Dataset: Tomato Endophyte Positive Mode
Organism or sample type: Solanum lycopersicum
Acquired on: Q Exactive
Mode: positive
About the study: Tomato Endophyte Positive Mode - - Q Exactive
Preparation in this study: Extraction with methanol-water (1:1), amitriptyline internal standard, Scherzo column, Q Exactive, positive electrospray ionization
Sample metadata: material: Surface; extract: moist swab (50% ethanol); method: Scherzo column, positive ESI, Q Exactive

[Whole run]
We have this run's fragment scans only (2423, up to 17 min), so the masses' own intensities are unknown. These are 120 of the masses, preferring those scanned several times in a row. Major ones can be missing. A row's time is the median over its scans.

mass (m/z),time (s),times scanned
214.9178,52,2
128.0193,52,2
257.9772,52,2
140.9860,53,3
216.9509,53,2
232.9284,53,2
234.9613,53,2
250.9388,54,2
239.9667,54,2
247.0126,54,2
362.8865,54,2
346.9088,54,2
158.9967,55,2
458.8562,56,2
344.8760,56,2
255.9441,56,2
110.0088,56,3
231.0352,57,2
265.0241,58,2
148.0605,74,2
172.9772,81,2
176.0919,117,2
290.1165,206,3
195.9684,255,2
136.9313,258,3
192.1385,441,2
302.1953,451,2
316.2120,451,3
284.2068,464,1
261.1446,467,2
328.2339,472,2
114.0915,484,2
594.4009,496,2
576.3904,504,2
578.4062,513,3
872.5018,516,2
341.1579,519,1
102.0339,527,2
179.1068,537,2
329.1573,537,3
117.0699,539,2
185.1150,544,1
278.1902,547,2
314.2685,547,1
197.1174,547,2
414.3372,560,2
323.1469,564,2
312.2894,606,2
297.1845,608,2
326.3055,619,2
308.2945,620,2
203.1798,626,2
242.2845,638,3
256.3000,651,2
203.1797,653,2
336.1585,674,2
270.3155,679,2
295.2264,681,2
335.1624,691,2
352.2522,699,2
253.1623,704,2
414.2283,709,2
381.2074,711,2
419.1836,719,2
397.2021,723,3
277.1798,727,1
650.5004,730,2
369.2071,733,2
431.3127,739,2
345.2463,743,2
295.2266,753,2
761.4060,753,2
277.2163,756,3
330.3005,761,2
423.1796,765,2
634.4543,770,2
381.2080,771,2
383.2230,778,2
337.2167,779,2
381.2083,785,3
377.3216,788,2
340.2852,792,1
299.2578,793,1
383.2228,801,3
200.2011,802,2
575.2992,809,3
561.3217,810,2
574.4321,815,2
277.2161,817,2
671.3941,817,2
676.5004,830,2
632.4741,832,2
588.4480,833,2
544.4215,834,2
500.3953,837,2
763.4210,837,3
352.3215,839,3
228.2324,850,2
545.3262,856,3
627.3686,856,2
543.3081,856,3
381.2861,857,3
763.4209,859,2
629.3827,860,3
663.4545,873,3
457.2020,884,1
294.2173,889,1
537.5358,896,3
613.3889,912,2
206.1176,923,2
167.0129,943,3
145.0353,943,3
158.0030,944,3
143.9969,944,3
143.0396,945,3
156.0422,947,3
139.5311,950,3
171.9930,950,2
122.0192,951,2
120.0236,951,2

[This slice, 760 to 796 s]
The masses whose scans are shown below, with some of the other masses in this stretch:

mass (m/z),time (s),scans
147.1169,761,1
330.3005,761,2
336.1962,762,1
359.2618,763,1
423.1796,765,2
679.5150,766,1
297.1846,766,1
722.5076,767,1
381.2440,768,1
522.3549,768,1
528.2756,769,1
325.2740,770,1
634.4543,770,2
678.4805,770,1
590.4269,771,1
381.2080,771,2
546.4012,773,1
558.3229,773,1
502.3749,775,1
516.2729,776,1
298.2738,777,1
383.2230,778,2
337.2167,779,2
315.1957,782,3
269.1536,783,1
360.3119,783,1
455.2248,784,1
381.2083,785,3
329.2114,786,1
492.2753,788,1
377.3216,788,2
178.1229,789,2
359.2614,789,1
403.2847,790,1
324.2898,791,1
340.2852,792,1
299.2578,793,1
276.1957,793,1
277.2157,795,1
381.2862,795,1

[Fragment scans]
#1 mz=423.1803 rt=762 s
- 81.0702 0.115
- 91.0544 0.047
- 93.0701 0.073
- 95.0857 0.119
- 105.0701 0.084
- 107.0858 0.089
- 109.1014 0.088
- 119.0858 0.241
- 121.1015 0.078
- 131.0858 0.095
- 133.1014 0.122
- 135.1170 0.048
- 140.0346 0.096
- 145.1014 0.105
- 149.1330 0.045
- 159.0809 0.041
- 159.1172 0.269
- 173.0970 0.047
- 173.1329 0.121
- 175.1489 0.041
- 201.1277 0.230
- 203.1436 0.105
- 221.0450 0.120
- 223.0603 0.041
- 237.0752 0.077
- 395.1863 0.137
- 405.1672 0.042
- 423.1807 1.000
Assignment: Ion formula probably C25H27O6+.
Peaks: 423.1807 C25H27O6+ precursor; 395.1863 C24H27O5+ (CO lost); 237.0752 C12H13O5+; 223.0603 C11H11O5+; 221.0450 C11H9O5+; 203.1436 C14H19O+; 201.1277 C14H17O+; 175.1489 C13H19+; 173.1329 C13H17+; 173.0970 C12H13O+; 159.1172 C12H15+; 159.0809 C11H11O+; 149.1330 C11H17+; 145.1014 C11H13+; 135.1170 C10H15+; 133.1014 C10H13+; 131.0858 C10H11+; 121.1015 C9H13+; 119.0858 C9H11+; 109.1014 C8H13+; 107.0858 C8H11+; 105.0701 C8H9+; 95.0857 C7H11+; 93.0701 C7H9+; 91.0544 C7H7+; 81.0702 C6H9+

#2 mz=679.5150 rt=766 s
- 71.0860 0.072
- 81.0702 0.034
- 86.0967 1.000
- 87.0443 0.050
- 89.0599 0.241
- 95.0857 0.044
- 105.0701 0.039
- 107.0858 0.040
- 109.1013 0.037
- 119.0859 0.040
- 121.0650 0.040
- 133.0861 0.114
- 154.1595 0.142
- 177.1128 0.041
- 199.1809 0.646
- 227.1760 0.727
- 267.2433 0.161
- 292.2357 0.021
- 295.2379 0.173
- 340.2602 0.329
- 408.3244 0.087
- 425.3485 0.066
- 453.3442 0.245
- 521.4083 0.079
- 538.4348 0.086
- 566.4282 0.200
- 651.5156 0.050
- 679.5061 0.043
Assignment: C36H67N6O6+; most likely C36H66N6O6 as [M+H]+. No structure assigned.
Peaks: 679.5061 C36H67N6O6+ precursor; 651.5156 C35H67N6O5+ (CO lost); 566.4282 C30H56N5O5+; 538.4348 C29H56N5O4+; 453.3442 C24H45N4O4+; 425.3485 C23H45N4O3+; 340.2602 C18H34N3O3+; 295.2379 C17H31N2O2+; 267.2433 C16H31N2O+; 227.1760 C12H23N2O2+; 199.1809 C11H23N2O+; 154.1595 C10H20N+; 121.0650 C8H9O+; 119.0859 C9H11+; 107.0858 C8H11+; 95.0857 C7H11+; 87.0443 C4H7O2+; 86.0967 C5H12N+; 71.0860 C5H11+

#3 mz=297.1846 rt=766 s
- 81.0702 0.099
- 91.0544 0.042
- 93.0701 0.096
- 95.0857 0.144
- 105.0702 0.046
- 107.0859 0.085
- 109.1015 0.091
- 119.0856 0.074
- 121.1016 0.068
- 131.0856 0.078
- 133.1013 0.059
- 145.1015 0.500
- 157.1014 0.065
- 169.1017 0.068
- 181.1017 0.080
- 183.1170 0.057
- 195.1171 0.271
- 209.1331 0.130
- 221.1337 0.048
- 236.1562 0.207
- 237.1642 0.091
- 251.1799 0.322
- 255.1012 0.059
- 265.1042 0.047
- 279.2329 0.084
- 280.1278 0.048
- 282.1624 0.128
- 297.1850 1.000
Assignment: Composition C20H25O2+; not identified further.
Peaks: 297.1850 C20H25O2+ precursor; 282.1624 C19H22O2+•; 251.1799 C19H23+ (CH2O2 lost); 237.1642 C18H21+ (C2H4O2 lost); 236.1562 C18H20+•; 221.1337 C17H17+ (C3H8O2 lost); 209.1331 C16H17+ (C4H8O2 lost); 195.1171 C15H15+; 183.1170 C14H15+; 181.1017 C14H13+; 169.1017 C13H13+; 157.1014 C12H13+; 145.1015 C11H13+; 133.1013 C10H13+; 131.0856 C10H11+; 121.1016 C9H13+; 119.0856 C9H11+; 109.1015 C8H13+; 107.0859 C8H11+; 105.0702 C8H9+; 95.0857 C7H11+; 93.0701 C7H9+; 91.0544 C7H7+; 81.0702 C6H9+

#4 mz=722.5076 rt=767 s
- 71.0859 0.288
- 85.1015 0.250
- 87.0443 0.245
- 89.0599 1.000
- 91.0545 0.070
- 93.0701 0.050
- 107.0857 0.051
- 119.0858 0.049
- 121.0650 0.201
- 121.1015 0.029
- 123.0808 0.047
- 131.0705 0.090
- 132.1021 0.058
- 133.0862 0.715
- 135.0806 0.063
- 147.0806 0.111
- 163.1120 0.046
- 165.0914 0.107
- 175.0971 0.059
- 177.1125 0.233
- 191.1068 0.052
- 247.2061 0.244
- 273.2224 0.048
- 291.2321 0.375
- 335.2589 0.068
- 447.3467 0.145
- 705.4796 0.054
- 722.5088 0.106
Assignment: Tentatively CCCCCCCCCc1ccc(OCCOCCOCCOCCOCCOCCOCCOCCOCCOCCOCCO)cc1 or a related isomer (C37H68O12, [M+NH4]+). Likely class: Phenol ethers.
Peaks: 722.5088 C37H72NO12+ precursor; 705.4796 C37H69O12+ (NH3 lost); 335.2589 C21H35O3+; 291.2321 C19H31O2+; 273.2224 C19H29O+; 247.2061 C17H27O+; 191.1068 C12H15O2+; 177.1125 C8H17O4+; 175.0971 C8H15O4+; 165.0914 C10H13O2+; 163.1120 C11H15O+; 147.0806 C10H11O+; 135.0806 C9H11O+; 133.0862 C6H13O3+; 131.0705 C6H11O3+; 123.0808 C8H11O+; 121.0650 C8H9O+; 119.0858 C9H11+; 107.0857 C8H11+; 93.0701 C7H9+; 91.0545 C7H7+; 89.0599 C4H9O2+; 87.0443 C4H7O2+; 85.1015 C6H13+; 71.0859 C5H11+
Chance of each structure for C37H68O12 [M+NH4]+: CCCCCCCCCc1ccc(OCCOCCOCCOCCOCCOCCOCCOCCOCCOCCOCCO)cc1: 34%; CCCCCCC(C)(C)c1ccc(OCCOCCOCCOCCOCCOCCOCCOCCOCCOCCOCCO)cc1: 9%; CCC(C)CCC(CC)c1ccc(OCCOCCOCCOCCOCCOCCOCCOCCOCCOCCOCCO)cc1: 4%; not listed: 53%

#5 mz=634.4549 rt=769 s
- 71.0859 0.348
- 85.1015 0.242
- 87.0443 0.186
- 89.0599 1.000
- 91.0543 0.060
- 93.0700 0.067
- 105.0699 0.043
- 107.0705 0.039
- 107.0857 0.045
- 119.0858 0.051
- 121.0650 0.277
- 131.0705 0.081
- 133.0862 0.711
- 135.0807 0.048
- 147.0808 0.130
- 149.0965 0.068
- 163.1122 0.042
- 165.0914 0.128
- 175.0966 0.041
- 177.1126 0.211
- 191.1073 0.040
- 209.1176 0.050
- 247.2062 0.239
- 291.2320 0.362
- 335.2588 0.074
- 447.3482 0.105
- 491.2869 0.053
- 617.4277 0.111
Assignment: Level 2: Nonoxynol-9 | C33H60O10 | [M+NH4]+ | c1cc(CCCCCCCCC)ccc1OCCOCCOCCOCCOCCOCCOCCOCCOCCO.
Peaks: 617.4277 C33H61O10+ (NH3 lost); 491.2869 C24H43O10+ (*c1ccc(OCCOCCOCCOCCOCCOCCOCCOCCOCCO)cc1); 335.2588 C21H35O3+ (*CCOCCOCCOc1ccc(CCCCCCCCC)cc1); 291.2320 C19H31O2+ (*CCOCCOc1ccc(CCCCCCCCC)cc1); 247.2062 C17H27O+ (*CCOc1ccc(CCCCCCCCC)cc1); 209.1176 C12H17O3+; 191.1073 C12H15O2+; 177.1126 C8H17O4+ (*CCOCCOCCOCCO); 175.0966 C8H15O4+; 165.0914 C10H13O2+; 163.1122 C11H15O+; 149.0965 C10H13O+; 147.0808 C10H11O+; 135.0807 C9H11O+; 133.0862 C6H13O3+ (*CCOCCOCCO); 131.0705 C6H11O3+; 121.0650 C8H9O+; 119.0858 C9H11+; 107.0705 C4H11O3+ (*OCCOCCO); 93.0700 C7H9+; 91.0543 C7H7+ benzyl/tropylium; 89.0599 C4H9O2+ (*CCOCCO); 87.0443 C4H7O2+; 85.1015 C6H13+ (*CCCCCC); 71.0859 C5H11+ (*CCCCC)

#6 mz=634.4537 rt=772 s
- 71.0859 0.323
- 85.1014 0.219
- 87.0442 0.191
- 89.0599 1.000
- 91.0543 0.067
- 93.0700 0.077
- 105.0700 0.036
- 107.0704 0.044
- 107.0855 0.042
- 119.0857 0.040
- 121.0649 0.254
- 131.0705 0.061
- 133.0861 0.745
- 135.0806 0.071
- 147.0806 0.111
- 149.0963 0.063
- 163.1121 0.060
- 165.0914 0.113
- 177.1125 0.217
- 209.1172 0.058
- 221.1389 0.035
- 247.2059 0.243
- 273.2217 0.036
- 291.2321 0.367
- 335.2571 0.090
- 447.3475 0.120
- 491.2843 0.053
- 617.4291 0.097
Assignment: Neutral formula C33H60O10 ([M+NH4]+); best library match Nonoxynol-9, SMILES CCCCCCCCCc1ccc(OCCOCCOCCOCCOCCOCCOCCOCCOCCO)cc1.
Peaks: 617.4291 C33H61O10+ (NH3 lost); 491.2843 C24H43O10+ (*c1ccc(OCCOCCOCCOCCOCCOCCOCCOCCOCCO)cc1); 291.2321 C19H31O2+ (*CCOCCOc1ccc(CCCCCCCCC)cc1); 273.2217 C19H29O+; 247.2059 C17H27O+ (*CCOc1ccc(CCCCCCCCC)cc1); 221.1389 C10H21O5+ (*CCOCCOCCOCCOCCO); 209.1172 C12H17O3+; 177.1125 C8H17O4+ (*CCOCCOCCOCCO); 165.0914 C10H13O2+; 163.1121 C11H15O+; 149.0963 C10H13O+; 147.0806 C10H11O+; 135.0806 C9H11O+; 133.0861 C6H13O3+ (*CCOCCOCCO); 131.0705 C6H11O3+; 121.0649 C8H9O+; 119.0857 C9H11+; 107.0704 C4H11O3+ (*OCCOCCO); 93.0700 C7H9+; 91.0543 C7H7+ benzyl/tropylium; 89.0599 C4H9O2+ (*CCOCCO); 87.0442 C4H7O2+; 85.1014 C6H13+ (*CCCCCC); 71.0859 C5H11+ (*CCCCC)

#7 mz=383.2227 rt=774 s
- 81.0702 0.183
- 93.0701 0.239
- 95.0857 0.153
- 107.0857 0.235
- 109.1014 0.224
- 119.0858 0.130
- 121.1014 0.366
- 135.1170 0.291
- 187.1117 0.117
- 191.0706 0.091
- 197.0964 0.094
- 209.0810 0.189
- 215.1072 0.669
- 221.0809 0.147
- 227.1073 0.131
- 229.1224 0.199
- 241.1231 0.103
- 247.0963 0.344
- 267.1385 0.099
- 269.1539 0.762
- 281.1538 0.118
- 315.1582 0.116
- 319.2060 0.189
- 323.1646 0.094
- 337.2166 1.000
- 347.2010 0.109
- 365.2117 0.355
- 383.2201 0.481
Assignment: Precursor ion composition C24H31O4+; no structure assigned.
Peaks: 383.2201 C24H31O4+ precursor; 365.2117 C24H29O3+ (H2O lost); 347.2010 C24H27O2+ (2 H2O lost); 337.2166 C23H29O2+ (CH2O2 lost); 323.1646 C21H23O3+ (C3H8O lost); 319.2060 C23H27O+ (CH2O2 + H2O lost); 315.1582 C19H23O4+ (C5H8 lost); 281.1538 C19H21O2+; 269.1539 C18H21O2+; 267.1385 C18H19O2+; 247.0963 C14H15O4+; 241.1231 C16H17O2+; 229.1224 C15H17O2+; 227.1073 C15H15O2+; 221.0809 C12H13O4+; 215.1072 C14H15O2+; 209.0810 C11H13O4+; 197.0964 C14H13O+; 191.0706 C11H11O3+; 187.1117 C13H15O+; 135.1170 C10H15+; 121.1014 C9H13+; 119.0858 C9H11+; 109.1014 C8H13+; 107.0857 C8H11+; 95.0857 C7H11+; 93.0701 C7H9+; 81.0702 C6H9+

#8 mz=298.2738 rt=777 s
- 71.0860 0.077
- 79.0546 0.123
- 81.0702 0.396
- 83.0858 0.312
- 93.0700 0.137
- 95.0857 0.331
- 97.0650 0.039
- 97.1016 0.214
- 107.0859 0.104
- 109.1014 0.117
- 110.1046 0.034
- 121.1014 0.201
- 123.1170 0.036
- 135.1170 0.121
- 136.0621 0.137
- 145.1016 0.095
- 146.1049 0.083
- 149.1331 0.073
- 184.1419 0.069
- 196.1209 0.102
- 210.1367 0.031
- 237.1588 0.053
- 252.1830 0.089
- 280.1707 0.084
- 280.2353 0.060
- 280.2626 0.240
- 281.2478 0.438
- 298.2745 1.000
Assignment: Composition C18H36NO2+; not identified further.
Peaks: 298.2745 C18H36NO2+ precursor; 281.2478 C18H33O2+ (NH3 lost); 149.1331 C11H17+; 145.1016 C11H13+; 135.1170 C10H15+; 123.1170 C9H15+; 121.1014 C9H13+; 109.1014 C8H13+; 107.0859 C8H11+; 97.1016 C7H13+; 97.0650 C6H9O+; 95.0857 C7H11+; 93.0700 C7H9+; 83.0858 C6H11+; 81.0702 C6H9+; 79.0546 C6H7+; 71.0860 C5H11+

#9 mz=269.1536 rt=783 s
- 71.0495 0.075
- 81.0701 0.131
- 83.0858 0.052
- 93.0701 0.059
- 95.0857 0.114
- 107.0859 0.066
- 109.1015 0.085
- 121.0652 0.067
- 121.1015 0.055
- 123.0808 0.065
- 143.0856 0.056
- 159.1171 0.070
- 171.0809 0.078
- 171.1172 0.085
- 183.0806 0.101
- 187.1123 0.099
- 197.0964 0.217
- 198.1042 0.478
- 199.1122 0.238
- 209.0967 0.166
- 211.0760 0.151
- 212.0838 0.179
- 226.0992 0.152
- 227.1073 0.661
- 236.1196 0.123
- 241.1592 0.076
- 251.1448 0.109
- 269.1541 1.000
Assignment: Composition C18H21O2+; not identified further. May be an in-source fragment.
Peaks: 269.1541 C18H21O2+ precursor; 241.1592 C17H21O+ (CO lost); 236.1196 C17H16O+•; 227.1073 C15H15O2+ (C3H6 lost); 226.0992 C15H14O2+•; 212.0838 C14H12O2+•; 211.0760 C14H11O2+ (C4H10 lost); 209.0967 C15H13O+ (C3H8O lost); 199.1122 C14H15O+ (C4H6O lost); 198.1042 C14H14O+•; 197.0964 C14H13O+ (C4H8O lost); 187.1123 C13H15O+ (C5H6O lost); 183.0806 C13H11O+ (C5H10O lost); 171.1172 C13H15+ (C5H6O2 lost); 171.0809 C12H11O+ (C6H10O lost); 159.1171 C12H15+; 143.0856 C11H11+; 123.0808 C8H11O+; 121.1015 C9H13+; 121.0652 C8H9O+; 109.1015 C8H13+; 107.0859 C8H11+; 95.0857 C7H11+; 93.0701 C7H9+; 83.0858 C6H11+; 81.0701 C6H9+; 71.0495 C4H7O+

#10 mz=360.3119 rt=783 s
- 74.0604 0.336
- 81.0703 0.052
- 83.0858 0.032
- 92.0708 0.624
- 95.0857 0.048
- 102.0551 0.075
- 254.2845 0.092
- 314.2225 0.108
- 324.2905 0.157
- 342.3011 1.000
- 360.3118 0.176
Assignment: C20H42NO4+; most likely C20H41NO4 as [M+H]+. No structure assigned.
Peaks: 360.3118 C20H42NO4+ precursor; 342.3011 C20H40NO3+ (H2O lost); 324.2905 C20H38NO2+ (2 H2O lost); 254.2845 C17H36N+; 102.0551 C4H8NO2+; 95.0857 C7H11+; 92.0708 C3H10NO2+; 81.0703 C6H9+; 74.0604 C3H8NO+

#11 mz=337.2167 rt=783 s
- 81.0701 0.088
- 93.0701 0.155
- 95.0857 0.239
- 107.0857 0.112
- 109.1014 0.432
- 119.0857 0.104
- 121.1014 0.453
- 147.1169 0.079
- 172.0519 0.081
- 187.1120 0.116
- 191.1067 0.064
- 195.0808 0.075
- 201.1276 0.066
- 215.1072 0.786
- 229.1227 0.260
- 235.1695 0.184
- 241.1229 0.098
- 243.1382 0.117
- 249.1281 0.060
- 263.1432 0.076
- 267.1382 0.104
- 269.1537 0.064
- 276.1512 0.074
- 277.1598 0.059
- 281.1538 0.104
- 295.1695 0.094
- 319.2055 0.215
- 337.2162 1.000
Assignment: Composition C23H29O2+; not identified further.
Peaks: 337.2162 C23H29O2+ precursor; 319.2055 C23H27O+ (H2O lost); 295.1695 C20H23O2+ (C3H6 lost); 281.1538 C19H21O2+ (C4H8 lost); 277.1598 C20H21O+ (C3H8O lost); 269.1537 C18H21O2+ (C5H8 lost); 267.1382 C18H19O2+ (C5H10 lost); 263.1432 C19H19O+ (C4H10O lost); 249.1281 C18H17O+ (C5H12O lost); 243.1382 C16H19O2+ (C7H10 lost); 241.1229 C16H17O2+ (C7H12 lost); 235.1695 C15H23O2+; 229.1227 C15H17O2+; 215.1072 C14H15O2+; 201.1276 C14H17O+; 195.0808 C14H11O+; 191.1067 C12H15O2+; 187.1120 C13H15O+; 172.0519 C11H8O2+•; 147.1169 C11H15+; 121.1014 C9H13+; 119.0857 C9H11+; 109.1014 C8H13+; 107.0857 C8H11+; 95.0857 C7H11+; 93.0701 C7H9+; 81.0701 C6H9+

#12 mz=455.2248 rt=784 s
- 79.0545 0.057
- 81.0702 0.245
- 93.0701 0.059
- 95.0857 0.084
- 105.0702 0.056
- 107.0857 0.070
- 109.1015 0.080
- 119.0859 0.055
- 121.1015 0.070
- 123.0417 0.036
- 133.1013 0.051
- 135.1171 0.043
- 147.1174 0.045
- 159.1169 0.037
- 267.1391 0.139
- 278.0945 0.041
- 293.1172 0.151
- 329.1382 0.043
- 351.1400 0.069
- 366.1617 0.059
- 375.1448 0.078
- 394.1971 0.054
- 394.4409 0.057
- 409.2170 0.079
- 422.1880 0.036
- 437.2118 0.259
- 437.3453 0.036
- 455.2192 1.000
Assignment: Small ions: 159.1169 C12H15+, 147.1174 C11H15+, 135.1171 C10H15+, 133.1013 C10H13+, 121.1015 C9H13+, 119.0859 C9H11+, 109.1015 C8H13+, 107.0857 C8H11+, 105.0702 C8H9+, 95.0857 C7H11+, 93.0701 C7H9+, 81.0702 C6H9+, 79.0545 C6H7+.

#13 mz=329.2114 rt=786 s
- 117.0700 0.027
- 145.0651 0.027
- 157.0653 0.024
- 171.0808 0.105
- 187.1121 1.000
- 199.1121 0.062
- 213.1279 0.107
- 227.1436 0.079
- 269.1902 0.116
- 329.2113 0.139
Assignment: Composition C21H29O3+; not identified further.
Peaks: 329.2113 C21H29O3+ precursor; 269.1902 C19H25O+ (C2H4O2 lost); 227.1436 C16H19O+; 213.1279 C15H17O+; 199.1121 C14H15O+; 187.1121 C13H15O+; 171.0808 C12H11O+

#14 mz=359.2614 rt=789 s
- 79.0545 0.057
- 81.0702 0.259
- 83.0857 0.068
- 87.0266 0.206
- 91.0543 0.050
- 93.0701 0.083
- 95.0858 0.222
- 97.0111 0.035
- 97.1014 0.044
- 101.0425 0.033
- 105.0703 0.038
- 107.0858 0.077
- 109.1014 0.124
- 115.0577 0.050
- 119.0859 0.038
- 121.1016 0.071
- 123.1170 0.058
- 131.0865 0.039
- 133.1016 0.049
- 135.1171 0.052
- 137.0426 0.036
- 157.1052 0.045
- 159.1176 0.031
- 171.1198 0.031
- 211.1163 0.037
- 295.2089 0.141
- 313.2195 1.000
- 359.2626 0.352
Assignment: Ranked ion formulas (unconfirmed): C20H39O3S+, score 0.61. If C20H39O3S+: assigned ions: 313.2195 C18H33O2S+, 295.2089 C18H31OS+, 157.1052 C9H17S+, 135.1171 C10H15+, 133.1016 C10H13+, 123.1170 C9H15+, 121.1016 C9H13+, 115.0577 C6H11S+, 109.1014 C8H13+, 107.0858 C8H11+, 97.1014 C7H13+, 95.0858 C7H11+, 93.0701 C7H9+, 91.0543 C7H7+, 87.0266 C4H7S+, 83.0857 C6H11+, 81.0702 C6H9+, 79.0545 C6H7+. Neutral losses: C2H6O to 313.2195.

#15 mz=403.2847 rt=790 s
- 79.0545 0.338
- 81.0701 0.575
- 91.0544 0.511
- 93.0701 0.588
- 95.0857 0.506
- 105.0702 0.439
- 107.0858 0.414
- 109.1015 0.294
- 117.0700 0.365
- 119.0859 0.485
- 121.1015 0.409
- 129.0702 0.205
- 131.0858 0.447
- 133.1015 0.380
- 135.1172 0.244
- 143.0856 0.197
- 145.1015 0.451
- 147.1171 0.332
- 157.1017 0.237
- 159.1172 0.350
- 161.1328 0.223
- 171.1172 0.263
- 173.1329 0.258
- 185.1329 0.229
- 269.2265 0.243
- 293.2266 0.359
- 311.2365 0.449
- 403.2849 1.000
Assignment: Composition C25H39O4+; not identified further.
Peaks: 403.2849 C25H39O4+ precursor; 311.2365 C22H31O+ (C3H8O3 lost); 293.2266 C22H29+; 269.2265 C20H29+; 185.1329 C14H17+; 173.1329 C13H17+; 171.1172 C13H15+; 161.1328 C12H17+; 159.1172 C12H15+; 157.1017 C12H13+; 147.1171 C11H15+; 145.1015 C11H13+; 143.0856 C11H11+; 135.1172 C10H15+; 133.1015 C10H13+; 131.0858 C10H11+; 129.0702 C10H9+; 121.1015 C9H13+; 119.0859 C9H11+; 117.0700 C9H9+; 109.1015 C8H13+; 107.0858 C8H11+; 105.0702 C8H9+; 95.0857 C7H11+; 93.0701 C7H9+; 91.0544 C7H7+; 81.0701 C6H9+; 79.0545 C6H7+

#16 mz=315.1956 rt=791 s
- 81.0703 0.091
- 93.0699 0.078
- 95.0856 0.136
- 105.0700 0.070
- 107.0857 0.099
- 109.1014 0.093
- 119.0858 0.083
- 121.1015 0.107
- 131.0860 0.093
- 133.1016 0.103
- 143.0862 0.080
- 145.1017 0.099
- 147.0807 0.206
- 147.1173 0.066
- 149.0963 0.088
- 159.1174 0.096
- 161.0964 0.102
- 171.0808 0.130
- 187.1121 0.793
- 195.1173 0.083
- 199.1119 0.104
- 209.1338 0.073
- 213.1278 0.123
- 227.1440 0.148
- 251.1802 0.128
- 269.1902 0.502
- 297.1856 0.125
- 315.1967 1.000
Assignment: Tentatively CC(C)c1ccc2c(c1)C(=O)CC1C(C)(C(=O)O)CCCC21C or a related isomer (C20H26O3, [M+H]+). Likely class: Prenol lipids.
Peaks: 315.1967 C20H27O3+ precursor; 297.1856 C20H25O2+ (H2O lost); 269.1902 C19H25O+ (CH2O2 lost); 251.1802 C19H23+ (CH2O2 + H2O lost); 227.1440 C16H19O+ (C4H8O2 lost); 213.1278 C15H17O+; 209.1338 C16H17+; 199.1119 C14H15O+; 195.1173 C15H15+; 187.1121 C13H15O+; 171.0808 C12H11O+; 161.0964 C11H13O+; 159.1174 C12H15+; 149.0963 C10H13O+; 147.1173 C11H15+; 147.0807 C10H11O+; 145.1017 C11H13+; 143.0862 C11H11+; 133.1016 C10H13+; 131.0860 C10H11+; 121.1015 C9H13+; 119.0858 C9H11+; 109.1014 C8H13+; 107.0857 C8H11+; 105.0700 C8H9+; 95.0856 C7H11+; 93.0699 C7H9+; 81.0703 C6H9+
Chance of each structure for C20H26O3 [M+H]+: CC(C)c1ccc2c(c1)C(=O)CC1C(C)(C(=O)O)CCCC21C: 47%; CC(C)c1ccc2c(c1)C(=O)CC1C(C)(OC=O)CCCC21C: 8%; 12-Oxograndiflorenic acid, C=C1CC23CCC4C(C)(C(=O)O)CCCC4(C)C2=CC(=O)C1C3: 6%; CC(C)c1ccc2c(c1)CC(=O)C1C(C)(C(=O)O)CCCC21C: 5%; CC(C)c1ccc2c(c1)C(=O)CC1(C)C(C(=O)O)CCCC21C: 4%; not listed: 30%

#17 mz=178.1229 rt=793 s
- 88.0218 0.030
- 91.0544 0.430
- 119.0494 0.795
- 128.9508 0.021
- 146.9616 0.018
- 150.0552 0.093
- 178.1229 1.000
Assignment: Composition C11H16NO+; not identified further.
Peaks: 178.1229 C11H16NO+ precursor; 119.0494 C8H7O+ (C3H9N lost); 91.0544 C7H7+ (C4H9NO lost)
Chance of each structure for C11H16NO [M]+: [(E)-2-(4-hydroxyphenyl)ethenyl]-trimethylazanium, C[N+](C)(C)C=Cc1ccc(O)cc1: 12%; trimethyl(phenacyl)azanium, C[N+](C)(C)CC(=O)c1ccccc1: 10%; trimethyl-(4-methylbenzoyl)azanium, Cc1ccc(C(=O)[N+](C)(C)C)cc1: 6%; (2-formylphenyl)methyl-trimethylazanium, C[N+](C)(C)Cc1ccccc1C=O: 5%; not listed: 67%

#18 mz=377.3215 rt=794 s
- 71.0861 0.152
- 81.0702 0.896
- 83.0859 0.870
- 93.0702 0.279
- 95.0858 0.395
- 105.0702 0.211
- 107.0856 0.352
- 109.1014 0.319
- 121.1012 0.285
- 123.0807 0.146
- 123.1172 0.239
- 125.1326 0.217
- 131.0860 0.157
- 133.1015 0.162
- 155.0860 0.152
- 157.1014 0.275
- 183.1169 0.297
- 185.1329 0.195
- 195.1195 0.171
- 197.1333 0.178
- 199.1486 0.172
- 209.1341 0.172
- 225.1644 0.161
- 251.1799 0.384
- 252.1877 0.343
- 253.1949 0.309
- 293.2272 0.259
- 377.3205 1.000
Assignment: Composition C28H41+; not identified further.
Peaks: 377.3205 C28H41+ precursor; 293.2272 C22H29+ (C6H12 lost); 253.1949 C19H25+; 252.1877 C19H24+•; 251.1799 C19H23+; 225.1644 C17H21+; 199.1486 C15H19+; 197.1333 C15H17+; 185.1329 C14H17+; 183.1169 C14H15+; 157.1014 C12H13+; 155.0860 C12H11+; 133.1015 C10H13+; 131.0860 C10H11+; 125.1326 C9H17+; 123.1172 C9H15+; 121.1012 C9H13+; 109.1014 C8H13+; 107.0856 C8H11+; 105.0702 C8H9+; 95.0858 C7H11+; 93.0702 C7H9+; 83.0859 C6H11+; 81.0702 C6H9+; 71.0861 C5H11+
Chance of each structure: CC(C)C(C)C=CC(C)C1CCC2C3=CC=C4C=CCCC4(C)C3=CCC21C as [M+H]+: 10%; 1alpha-hydroxyvitamin D2, C=C1C(=CC=C2CCCC3(C)C2CCC3C(C)C=CC(C)C(C)C)CC(O)CC1O as [M+H-2H2O]+: 3%; not listed: 87%

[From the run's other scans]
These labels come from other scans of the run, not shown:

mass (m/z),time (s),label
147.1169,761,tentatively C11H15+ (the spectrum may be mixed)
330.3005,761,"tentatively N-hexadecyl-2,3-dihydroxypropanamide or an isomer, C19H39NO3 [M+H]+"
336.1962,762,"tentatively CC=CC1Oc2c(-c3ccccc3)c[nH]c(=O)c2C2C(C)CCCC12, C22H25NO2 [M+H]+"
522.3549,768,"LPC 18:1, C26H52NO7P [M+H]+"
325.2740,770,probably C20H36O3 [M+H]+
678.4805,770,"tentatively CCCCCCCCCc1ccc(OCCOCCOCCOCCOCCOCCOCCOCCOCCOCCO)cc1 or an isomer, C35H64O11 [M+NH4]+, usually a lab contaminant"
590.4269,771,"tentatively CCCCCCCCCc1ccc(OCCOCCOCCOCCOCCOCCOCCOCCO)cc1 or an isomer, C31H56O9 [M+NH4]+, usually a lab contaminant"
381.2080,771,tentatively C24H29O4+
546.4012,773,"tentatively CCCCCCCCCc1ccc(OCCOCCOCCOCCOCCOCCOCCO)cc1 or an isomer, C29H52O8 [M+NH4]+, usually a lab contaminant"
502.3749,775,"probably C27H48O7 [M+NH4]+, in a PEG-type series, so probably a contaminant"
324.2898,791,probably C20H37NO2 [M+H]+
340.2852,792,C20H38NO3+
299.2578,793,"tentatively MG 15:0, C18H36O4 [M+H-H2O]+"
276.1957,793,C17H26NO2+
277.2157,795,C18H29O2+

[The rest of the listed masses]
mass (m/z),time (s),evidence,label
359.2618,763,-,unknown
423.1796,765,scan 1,tentatively C25H27O6+
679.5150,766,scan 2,probably C36H66N6O6 [M+H]+
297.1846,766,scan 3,C20H25O2+
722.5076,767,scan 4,"tentatively CCCCCCCCCc1ccc(OCCOCCOCCOCCOCCOCCOCCOCCOCCOCCOCCO)cc1 or an isomer, C37H68O12 [M+NH4]+, usually a lab contaminant"
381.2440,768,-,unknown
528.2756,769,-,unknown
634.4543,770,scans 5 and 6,"putatively Nonoxynol-9, C33H60O10 [M+NH4]+, usually a lab contaminant"
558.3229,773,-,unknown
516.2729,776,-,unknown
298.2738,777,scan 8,C18H36NO2+
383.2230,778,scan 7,C24H31O4+
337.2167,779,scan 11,C23H29O2+
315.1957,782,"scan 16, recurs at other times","tentatively CC(C)c1ccc2c(c1)C(=O)CC1C(C)(C(=O)O)CCCC21C or an isomer, C20H26O3 [M+H]+ (perhaps background, or a peak's tail)"
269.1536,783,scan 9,C18H21O2+
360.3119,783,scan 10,probably C20H41NO4 [M+H]+
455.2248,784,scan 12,unknown
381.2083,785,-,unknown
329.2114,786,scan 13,C21H29O3+
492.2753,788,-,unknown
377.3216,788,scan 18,C28H41+
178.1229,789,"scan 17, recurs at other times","C11H16NO+ (perhaps background, or a peak's tail)"
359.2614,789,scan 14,unknown
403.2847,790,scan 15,C25H39O4+
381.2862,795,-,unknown